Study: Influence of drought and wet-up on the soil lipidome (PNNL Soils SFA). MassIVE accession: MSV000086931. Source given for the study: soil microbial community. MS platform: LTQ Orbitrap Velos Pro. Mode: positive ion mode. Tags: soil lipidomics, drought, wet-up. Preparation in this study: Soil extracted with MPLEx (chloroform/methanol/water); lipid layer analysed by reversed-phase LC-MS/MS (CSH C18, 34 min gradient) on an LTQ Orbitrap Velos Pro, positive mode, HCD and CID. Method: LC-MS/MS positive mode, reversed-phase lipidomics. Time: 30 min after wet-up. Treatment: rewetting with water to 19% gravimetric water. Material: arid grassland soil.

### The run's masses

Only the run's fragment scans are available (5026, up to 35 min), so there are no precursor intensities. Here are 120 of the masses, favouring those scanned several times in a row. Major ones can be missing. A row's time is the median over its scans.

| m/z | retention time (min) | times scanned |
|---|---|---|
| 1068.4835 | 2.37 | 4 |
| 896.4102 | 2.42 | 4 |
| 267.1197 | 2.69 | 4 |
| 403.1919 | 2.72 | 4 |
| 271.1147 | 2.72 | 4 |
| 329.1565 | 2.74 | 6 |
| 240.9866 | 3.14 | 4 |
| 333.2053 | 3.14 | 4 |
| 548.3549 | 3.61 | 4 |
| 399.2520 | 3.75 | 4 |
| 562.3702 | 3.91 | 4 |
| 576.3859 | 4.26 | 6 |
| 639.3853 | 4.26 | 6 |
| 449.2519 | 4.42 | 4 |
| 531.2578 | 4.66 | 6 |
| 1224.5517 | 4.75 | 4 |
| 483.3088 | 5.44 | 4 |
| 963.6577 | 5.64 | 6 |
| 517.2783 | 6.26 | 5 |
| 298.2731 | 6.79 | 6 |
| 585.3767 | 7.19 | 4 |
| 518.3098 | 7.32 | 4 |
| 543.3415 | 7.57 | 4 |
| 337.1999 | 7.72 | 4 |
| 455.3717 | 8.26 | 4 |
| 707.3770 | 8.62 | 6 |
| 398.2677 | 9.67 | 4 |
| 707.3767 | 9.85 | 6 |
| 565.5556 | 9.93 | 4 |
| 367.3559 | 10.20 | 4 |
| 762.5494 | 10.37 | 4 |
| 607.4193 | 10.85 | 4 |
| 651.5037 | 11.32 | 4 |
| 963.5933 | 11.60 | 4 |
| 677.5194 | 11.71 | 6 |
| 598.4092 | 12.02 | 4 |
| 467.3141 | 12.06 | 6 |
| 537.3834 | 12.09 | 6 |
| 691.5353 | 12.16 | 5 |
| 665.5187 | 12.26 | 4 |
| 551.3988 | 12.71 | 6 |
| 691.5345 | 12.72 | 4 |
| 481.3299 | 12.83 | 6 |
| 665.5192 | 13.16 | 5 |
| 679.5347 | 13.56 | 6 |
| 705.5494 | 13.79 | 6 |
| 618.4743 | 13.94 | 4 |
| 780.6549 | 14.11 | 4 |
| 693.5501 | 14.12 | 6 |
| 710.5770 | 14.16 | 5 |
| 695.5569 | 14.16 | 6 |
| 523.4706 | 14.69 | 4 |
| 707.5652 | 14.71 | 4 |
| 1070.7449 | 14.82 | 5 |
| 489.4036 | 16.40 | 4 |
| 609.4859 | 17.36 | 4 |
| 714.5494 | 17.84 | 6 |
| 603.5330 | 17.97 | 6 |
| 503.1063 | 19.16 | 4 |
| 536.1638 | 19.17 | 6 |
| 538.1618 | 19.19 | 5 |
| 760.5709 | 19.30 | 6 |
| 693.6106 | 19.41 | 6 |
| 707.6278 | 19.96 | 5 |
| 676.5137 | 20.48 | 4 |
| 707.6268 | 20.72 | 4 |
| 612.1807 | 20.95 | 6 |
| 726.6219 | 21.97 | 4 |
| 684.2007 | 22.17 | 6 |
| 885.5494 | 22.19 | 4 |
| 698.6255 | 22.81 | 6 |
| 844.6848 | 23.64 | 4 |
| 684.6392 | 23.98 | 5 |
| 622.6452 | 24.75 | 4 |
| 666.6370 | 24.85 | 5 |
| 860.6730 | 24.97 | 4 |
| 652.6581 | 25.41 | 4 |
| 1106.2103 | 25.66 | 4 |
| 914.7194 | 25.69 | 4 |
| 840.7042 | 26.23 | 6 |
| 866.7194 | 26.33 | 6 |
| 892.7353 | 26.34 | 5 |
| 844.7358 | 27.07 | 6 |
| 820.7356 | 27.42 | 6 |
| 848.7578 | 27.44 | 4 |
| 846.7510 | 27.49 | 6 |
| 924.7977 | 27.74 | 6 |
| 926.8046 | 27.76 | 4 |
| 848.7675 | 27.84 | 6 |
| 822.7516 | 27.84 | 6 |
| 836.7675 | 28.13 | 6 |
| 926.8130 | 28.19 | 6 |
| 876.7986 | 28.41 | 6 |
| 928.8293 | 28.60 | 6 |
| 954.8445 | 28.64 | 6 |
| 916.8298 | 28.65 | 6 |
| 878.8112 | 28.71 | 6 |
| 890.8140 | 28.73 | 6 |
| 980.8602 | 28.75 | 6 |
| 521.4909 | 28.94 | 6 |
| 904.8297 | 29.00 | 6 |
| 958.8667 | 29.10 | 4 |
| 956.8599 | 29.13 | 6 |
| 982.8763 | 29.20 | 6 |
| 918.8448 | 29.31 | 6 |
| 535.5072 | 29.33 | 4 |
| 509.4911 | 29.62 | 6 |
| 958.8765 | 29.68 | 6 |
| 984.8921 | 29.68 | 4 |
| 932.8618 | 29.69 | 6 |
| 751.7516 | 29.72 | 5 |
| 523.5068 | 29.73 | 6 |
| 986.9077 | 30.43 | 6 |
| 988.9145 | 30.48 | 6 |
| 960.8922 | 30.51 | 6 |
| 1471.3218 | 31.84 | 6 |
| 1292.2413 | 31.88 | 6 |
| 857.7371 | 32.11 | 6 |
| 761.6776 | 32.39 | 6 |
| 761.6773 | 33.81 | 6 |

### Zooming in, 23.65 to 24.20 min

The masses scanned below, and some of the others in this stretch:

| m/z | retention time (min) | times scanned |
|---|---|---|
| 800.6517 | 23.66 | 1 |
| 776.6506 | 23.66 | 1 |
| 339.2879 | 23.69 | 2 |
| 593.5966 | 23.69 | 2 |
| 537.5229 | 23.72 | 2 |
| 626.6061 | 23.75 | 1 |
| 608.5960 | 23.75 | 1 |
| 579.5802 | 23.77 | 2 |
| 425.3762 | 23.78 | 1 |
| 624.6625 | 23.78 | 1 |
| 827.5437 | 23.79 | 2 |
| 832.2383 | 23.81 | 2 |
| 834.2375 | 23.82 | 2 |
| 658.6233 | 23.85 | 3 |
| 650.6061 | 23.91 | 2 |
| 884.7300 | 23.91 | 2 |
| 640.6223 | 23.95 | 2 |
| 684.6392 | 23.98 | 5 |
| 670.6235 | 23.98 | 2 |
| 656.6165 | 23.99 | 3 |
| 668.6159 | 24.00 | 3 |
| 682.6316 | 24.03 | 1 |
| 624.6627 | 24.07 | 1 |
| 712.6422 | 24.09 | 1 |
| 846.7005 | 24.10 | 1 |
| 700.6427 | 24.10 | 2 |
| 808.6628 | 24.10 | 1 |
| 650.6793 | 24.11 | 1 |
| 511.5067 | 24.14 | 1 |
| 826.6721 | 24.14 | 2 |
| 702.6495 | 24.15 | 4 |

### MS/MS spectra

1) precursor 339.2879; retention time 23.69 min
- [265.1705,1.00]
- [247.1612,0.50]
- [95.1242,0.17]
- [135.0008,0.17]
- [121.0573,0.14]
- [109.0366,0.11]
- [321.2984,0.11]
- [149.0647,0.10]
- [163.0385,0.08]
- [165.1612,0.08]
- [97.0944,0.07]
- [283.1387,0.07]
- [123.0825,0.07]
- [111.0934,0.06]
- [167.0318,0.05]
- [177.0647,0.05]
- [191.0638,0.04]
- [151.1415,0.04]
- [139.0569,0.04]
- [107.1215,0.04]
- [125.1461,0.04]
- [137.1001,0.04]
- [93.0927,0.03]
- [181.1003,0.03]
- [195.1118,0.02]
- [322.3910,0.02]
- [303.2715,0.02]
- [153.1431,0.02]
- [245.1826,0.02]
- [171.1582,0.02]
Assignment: The ion is C21H39O3+. This scan alone may not settle the call. Much of the strong signal is not assigned to this ion.

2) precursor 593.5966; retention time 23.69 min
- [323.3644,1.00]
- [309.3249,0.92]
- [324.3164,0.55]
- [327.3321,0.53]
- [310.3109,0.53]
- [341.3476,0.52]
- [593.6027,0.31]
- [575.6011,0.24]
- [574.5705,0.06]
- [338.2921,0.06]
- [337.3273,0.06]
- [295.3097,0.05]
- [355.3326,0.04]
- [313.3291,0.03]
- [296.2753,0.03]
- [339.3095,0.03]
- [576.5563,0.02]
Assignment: Assigned product ions: 310.3109 C20H40NO+, 309.3249 C20H41N2+, 295.3097 C19H39N2+. Ion C38H77N2O2+, likely [M+H]+ of C38H76N2O2; structure open.

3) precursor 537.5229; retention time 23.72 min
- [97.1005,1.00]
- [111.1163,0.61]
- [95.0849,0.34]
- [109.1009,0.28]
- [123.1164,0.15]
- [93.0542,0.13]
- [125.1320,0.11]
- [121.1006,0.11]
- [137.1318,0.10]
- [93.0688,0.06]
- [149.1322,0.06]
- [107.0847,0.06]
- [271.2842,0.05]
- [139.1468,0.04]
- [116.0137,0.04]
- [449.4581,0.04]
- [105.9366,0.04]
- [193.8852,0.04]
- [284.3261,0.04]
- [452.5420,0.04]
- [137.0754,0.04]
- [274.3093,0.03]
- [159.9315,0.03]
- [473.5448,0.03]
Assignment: Peaks explained: 111.1163 C8H15+, 109.1009 C8H13+, 97.1005 C7H13+, 95.0849 C7H11+. Ion C35H69O3+, likely [M+H]+ of C35H68O3; structure open. (p = 0.81)

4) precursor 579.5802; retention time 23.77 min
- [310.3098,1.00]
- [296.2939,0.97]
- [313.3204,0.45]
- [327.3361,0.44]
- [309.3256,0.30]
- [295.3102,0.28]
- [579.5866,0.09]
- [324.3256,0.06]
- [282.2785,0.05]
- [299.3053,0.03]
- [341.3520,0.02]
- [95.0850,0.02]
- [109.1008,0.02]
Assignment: Assigned ions: 313.3204 C19H41N2O+, 310.3098 C20H40NO+, 296.2939 C19H38NO+. Likely N-[2-(heptadecanoylamino)ethyl]octadecanamide, CCCCCCCCCCCCCCCCCC(=O)NCCNC(=O)CCCCCCCCCCCCCCCC or a close isomer (C37H74N2O2, [M+H]+). (p = 0.74) Class: Fatty Acyls.

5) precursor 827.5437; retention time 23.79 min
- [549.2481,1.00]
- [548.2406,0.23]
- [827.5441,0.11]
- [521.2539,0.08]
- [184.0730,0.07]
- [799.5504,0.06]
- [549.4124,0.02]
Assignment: Assigned ions: 799.5504 C52H71N4O3+, 549.2481 C33H33N4O4+, 521.2539 C32H33N4O3+. Best ion formula, uncertain: C53H71N4O4+. (p = 0.66).
Chance of each structure for C53H70N4O4 [M+H]+: 11% C=Cc1c(C)c2cc3nc(c4c5[nH]c(cc6nc(cc1[nH]2)C(C=O)=C6CC)c(C)c5C(=O)C4)C(CCC(=O)OCC=C(C)CCCC(C)CCCC(C)CCCC(C)C)C3C (in silico); 6% C=Cc1c(C)c2cc3nc(c4c5[nH]c(cc6nc(cc1[nH]2)C(C=O)=C6CC)c(C)c5C(=O)C4)C(CCC(=O)OCC=C(C)CC(C)CC(C)CCCC(C)CCCCC)C3C; 4% C=Cc1c(C)c2cc3nc(c4c5[nH]c(cc6nc(cc1[nH]2)C(C)=C6CC)c(C)c5C(=O)C4=O)C(CCC(=O)OCC=C(C)CCCC(C)CCCC(C)CCCC(C)C)C3C (in silico); 79% not listed

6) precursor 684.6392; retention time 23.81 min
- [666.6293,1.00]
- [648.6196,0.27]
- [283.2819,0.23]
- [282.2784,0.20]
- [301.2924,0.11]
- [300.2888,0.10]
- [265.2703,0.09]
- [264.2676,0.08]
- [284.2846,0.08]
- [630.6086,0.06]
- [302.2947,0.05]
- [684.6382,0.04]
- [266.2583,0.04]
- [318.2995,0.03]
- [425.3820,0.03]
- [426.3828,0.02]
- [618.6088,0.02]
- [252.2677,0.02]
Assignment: The ion is C42H84NO5+. What was isolated is the M+2 isotope of that ion.

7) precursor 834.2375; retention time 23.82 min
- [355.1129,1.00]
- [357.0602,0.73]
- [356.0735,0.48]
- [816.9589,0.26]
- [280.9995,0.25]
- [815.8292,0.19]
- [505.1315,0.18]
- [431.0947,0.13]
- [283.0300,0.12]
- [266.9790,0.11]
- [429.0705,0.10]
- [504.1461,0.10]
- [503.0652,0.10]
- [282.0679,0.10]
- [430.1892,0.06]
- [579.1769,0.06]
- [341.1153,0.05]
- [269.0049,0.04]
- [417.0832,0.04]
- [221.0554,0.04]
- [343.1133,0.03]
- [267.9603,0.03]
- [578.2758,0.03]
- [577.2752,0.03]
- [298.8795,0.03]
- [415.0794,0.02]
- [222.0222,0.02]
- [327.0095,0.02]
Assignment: Likely siloxane background ion. This scan alone may not settle the call. (p = 0.93)

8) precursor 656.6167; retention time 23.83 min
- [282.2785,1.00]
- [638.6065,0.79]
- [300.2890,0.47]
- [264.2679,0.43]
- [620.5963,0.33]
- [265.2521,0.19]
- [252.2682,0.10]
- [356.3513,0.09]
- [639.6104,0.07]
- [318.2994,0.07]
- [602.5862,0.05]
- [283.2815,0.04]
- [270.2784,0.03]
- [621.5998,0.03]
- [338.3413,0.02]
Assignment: Fragments: 638.6065 C40H80NO4+, 300.2890 C18H38NO2+, 282.2785 C18H36NO+. Tentatively the lipid Cer 40:0;O4 (C40H81NO5, [M+H]+). (p = 0.55)

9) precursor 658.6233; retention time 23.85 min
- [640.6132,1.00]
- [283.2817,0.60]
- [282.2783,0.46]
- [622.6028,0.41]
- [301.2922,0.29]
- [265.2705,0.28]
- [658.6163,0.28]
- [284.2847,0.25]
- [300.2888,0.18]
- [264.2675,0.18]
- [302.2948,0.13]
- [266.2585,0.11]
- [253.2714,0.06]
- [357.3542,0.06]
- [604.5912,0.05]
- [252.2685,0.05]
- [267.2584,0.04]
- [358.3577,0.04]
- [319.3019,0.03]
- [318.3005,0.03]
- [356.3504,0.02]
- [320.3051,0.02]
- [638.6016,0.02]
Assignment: The ion is C40H82NO5+. What was isolated is the M+2 isotope of that ion.

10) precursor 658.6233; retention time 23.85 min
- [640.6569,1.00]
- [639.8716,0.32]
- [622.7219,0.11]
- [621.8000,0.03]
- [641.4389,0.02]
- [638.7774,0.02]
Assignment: The ion is C40H82NO5+. What was isolated is the M+2 isotope of that ion.

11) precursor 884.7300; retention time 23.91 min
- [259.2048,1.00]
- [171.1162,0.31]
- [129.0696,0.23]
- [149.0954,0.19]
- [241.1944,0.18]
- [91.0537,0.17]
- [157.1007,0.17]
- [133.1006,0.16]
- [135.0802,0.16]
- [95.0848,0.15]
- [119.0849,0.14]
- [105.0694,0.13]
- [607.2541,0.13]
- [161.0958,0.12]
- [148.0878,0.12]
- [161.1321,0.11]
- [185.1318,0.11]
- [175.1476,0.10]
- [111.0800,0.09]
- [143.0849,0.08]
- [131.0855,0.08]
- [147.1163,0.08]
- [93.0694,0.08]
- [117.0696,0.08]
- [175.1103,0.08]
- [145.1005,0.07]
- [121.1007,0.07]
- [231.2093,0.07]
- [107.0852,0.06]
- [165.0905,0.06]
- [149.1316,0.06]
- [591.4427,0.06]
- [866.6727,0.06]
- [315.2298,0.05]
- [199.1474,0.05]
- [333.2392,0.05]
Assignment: Assigned ions: 259.2048 C18H27O+, 171.1162 C13H15+, 129.0696 C10H9+. Best ion formula, uncertain: C55H98NO7+. (p = 0.52)

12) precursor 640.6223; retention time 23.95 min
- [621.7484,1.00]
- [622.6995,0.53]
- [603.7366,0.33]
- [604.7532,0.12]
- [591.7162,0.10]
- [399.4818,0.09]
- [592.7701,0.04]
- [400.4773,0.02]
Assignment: Likely inorganic or metal-containing ion. (p = 0.65)

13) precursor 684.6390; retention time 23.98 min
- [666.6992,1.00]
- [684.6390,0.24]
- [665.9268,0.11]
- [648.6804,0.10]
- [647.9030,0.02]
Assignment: The ion is C42H84NO5+. What was isolated is the M+2 isotope of that ion.

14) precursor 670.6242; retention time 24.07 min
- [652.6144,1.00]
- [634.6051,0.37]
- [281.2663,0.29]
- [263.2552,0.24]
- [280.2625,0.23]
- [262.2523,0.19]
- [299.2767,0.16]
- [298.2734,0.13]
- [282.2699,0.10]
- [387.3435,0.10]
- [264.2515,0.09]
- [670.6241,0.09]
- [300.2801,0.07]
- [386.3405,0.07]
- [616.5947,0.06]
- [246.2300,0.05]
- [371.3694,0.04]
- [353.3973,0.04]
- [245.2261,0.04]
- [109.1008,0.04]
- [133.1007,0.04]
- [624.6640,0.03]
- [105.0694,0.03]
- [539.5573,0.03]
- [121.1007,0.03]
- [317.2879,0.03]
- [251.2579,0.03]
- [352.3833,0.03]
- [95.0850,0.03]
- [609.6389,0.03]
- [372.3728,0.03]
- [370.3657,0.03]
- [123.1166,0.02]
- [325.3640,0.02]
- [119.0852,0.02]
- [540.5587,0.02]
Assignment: Tentative formulas, best first: C41H85NO3P+ 0.13. Mass differences fit H2O to 652.6144, 2 H2O to 634.6051.

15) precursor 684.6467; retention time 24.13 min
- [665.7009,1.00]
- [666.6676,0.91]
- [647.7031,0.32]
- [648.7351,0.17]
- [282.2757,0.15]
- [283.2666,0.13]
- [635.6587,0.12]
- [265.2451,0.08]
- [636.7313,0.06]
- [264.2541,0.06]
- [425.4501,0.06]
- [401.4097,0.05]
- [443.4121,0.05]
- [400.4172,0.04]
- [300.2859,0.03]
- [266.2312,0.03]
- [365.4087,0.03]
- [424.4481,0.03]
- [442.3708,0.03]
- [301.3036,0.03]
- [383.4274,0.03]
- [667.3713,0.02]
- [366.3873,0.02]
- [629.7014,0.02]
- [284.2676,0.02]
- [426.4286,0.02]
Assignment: Best ion formula, uncertain: C42H86NO5+. Much of the strong signal is not assigned to this ion.

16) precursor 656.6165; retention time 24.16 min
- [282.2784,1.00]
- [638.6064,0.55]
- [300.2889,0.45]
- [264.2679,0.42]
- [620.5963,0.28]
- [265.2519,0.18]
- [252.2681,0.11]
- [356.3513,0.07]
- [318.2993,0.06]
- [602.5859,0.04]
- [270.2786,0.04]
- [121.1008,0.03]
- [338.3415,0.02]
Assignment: Peaks explained: 638.6064 C40H80NO4+, 300.2889 C18H38NO2+, 282.2784 C18H36NO+. Tentatively the lipid Cer 40:0;O4 (C40H81NO5, [M+H]+). (p = 0.55)

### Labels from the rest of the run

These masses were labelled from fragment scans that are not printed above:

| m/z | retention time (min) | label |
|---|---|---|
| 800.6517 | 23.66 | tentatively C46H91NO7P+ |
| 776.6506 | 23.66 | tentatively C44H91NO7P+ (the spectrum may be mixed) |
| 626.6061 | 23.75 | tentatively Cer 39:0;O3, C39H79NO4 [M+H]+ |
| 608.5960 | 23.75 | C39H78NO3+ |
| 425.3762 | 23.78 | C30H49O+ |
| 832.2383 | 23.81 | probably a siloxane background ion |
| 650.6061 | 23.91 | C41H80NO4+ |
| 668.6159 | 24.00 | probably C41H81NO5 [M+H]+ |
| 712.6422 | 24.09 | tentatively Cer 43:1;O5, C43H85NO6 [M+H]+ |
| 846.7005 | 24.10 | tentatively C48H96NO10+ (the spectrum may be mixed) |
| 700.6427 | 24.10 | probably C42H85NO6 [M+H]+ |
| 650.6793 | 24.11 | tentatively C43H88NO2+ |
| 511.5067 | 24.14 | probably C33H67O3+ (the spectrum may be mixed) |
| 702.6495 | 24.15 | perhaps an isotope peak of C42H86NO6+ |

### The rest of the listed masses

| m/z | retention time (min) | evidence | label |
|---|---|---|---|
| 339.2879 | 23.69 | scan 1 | probably C21H39O3+ (the spectrum may be mixed) |
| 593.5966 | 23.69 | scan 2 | probably C38H76N2O2 [M+H]+ |
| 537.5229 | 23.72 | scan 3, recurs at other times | probably C35H68O3 [M+H]+ (perhaps background, or a peak's tail) |
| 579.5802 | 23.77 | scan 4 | likely N-[2-(heptadecanoylamino)ethyl]octadecanamide or an isomer, C37H74N2O2 [M+H]+, usually a lab contaminant |
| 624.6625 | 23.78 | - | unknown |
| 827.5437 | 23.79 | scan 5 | tentatively C53H71N4O4+ |
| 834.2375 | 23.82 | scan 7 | probably a siloxane background ion |
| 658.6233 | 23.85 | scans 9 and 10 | perhaps an isotope peak of C40H82NO5+ |
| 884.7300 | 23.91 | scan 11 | tentatively C55H98NO7+ |
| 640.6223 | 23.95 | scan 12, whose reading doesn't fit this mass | unknown |
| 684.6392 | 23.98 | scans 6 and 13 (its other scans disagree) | perhaps an isotope peak of C42H84NO5+ |
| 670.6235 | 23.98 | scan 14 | unknown |
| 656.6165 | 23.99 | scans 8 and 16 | tentatively Cer 40:0;O4, C40H81NO5 [M+H]+ |
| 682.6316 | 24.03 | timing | probably [M+H-H2O]+ of the molecule that gives 700.6427 (C42H85NO6) |
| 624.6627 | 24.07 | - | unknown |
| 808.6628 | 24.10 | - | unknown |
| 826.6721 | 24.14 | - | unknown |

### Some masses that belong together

- At 24.10 min, 2 masses probably come from one molecule, C42H85NO6: 700.6427 [M+H]+ and 682.6316 [M+H-H2O]+.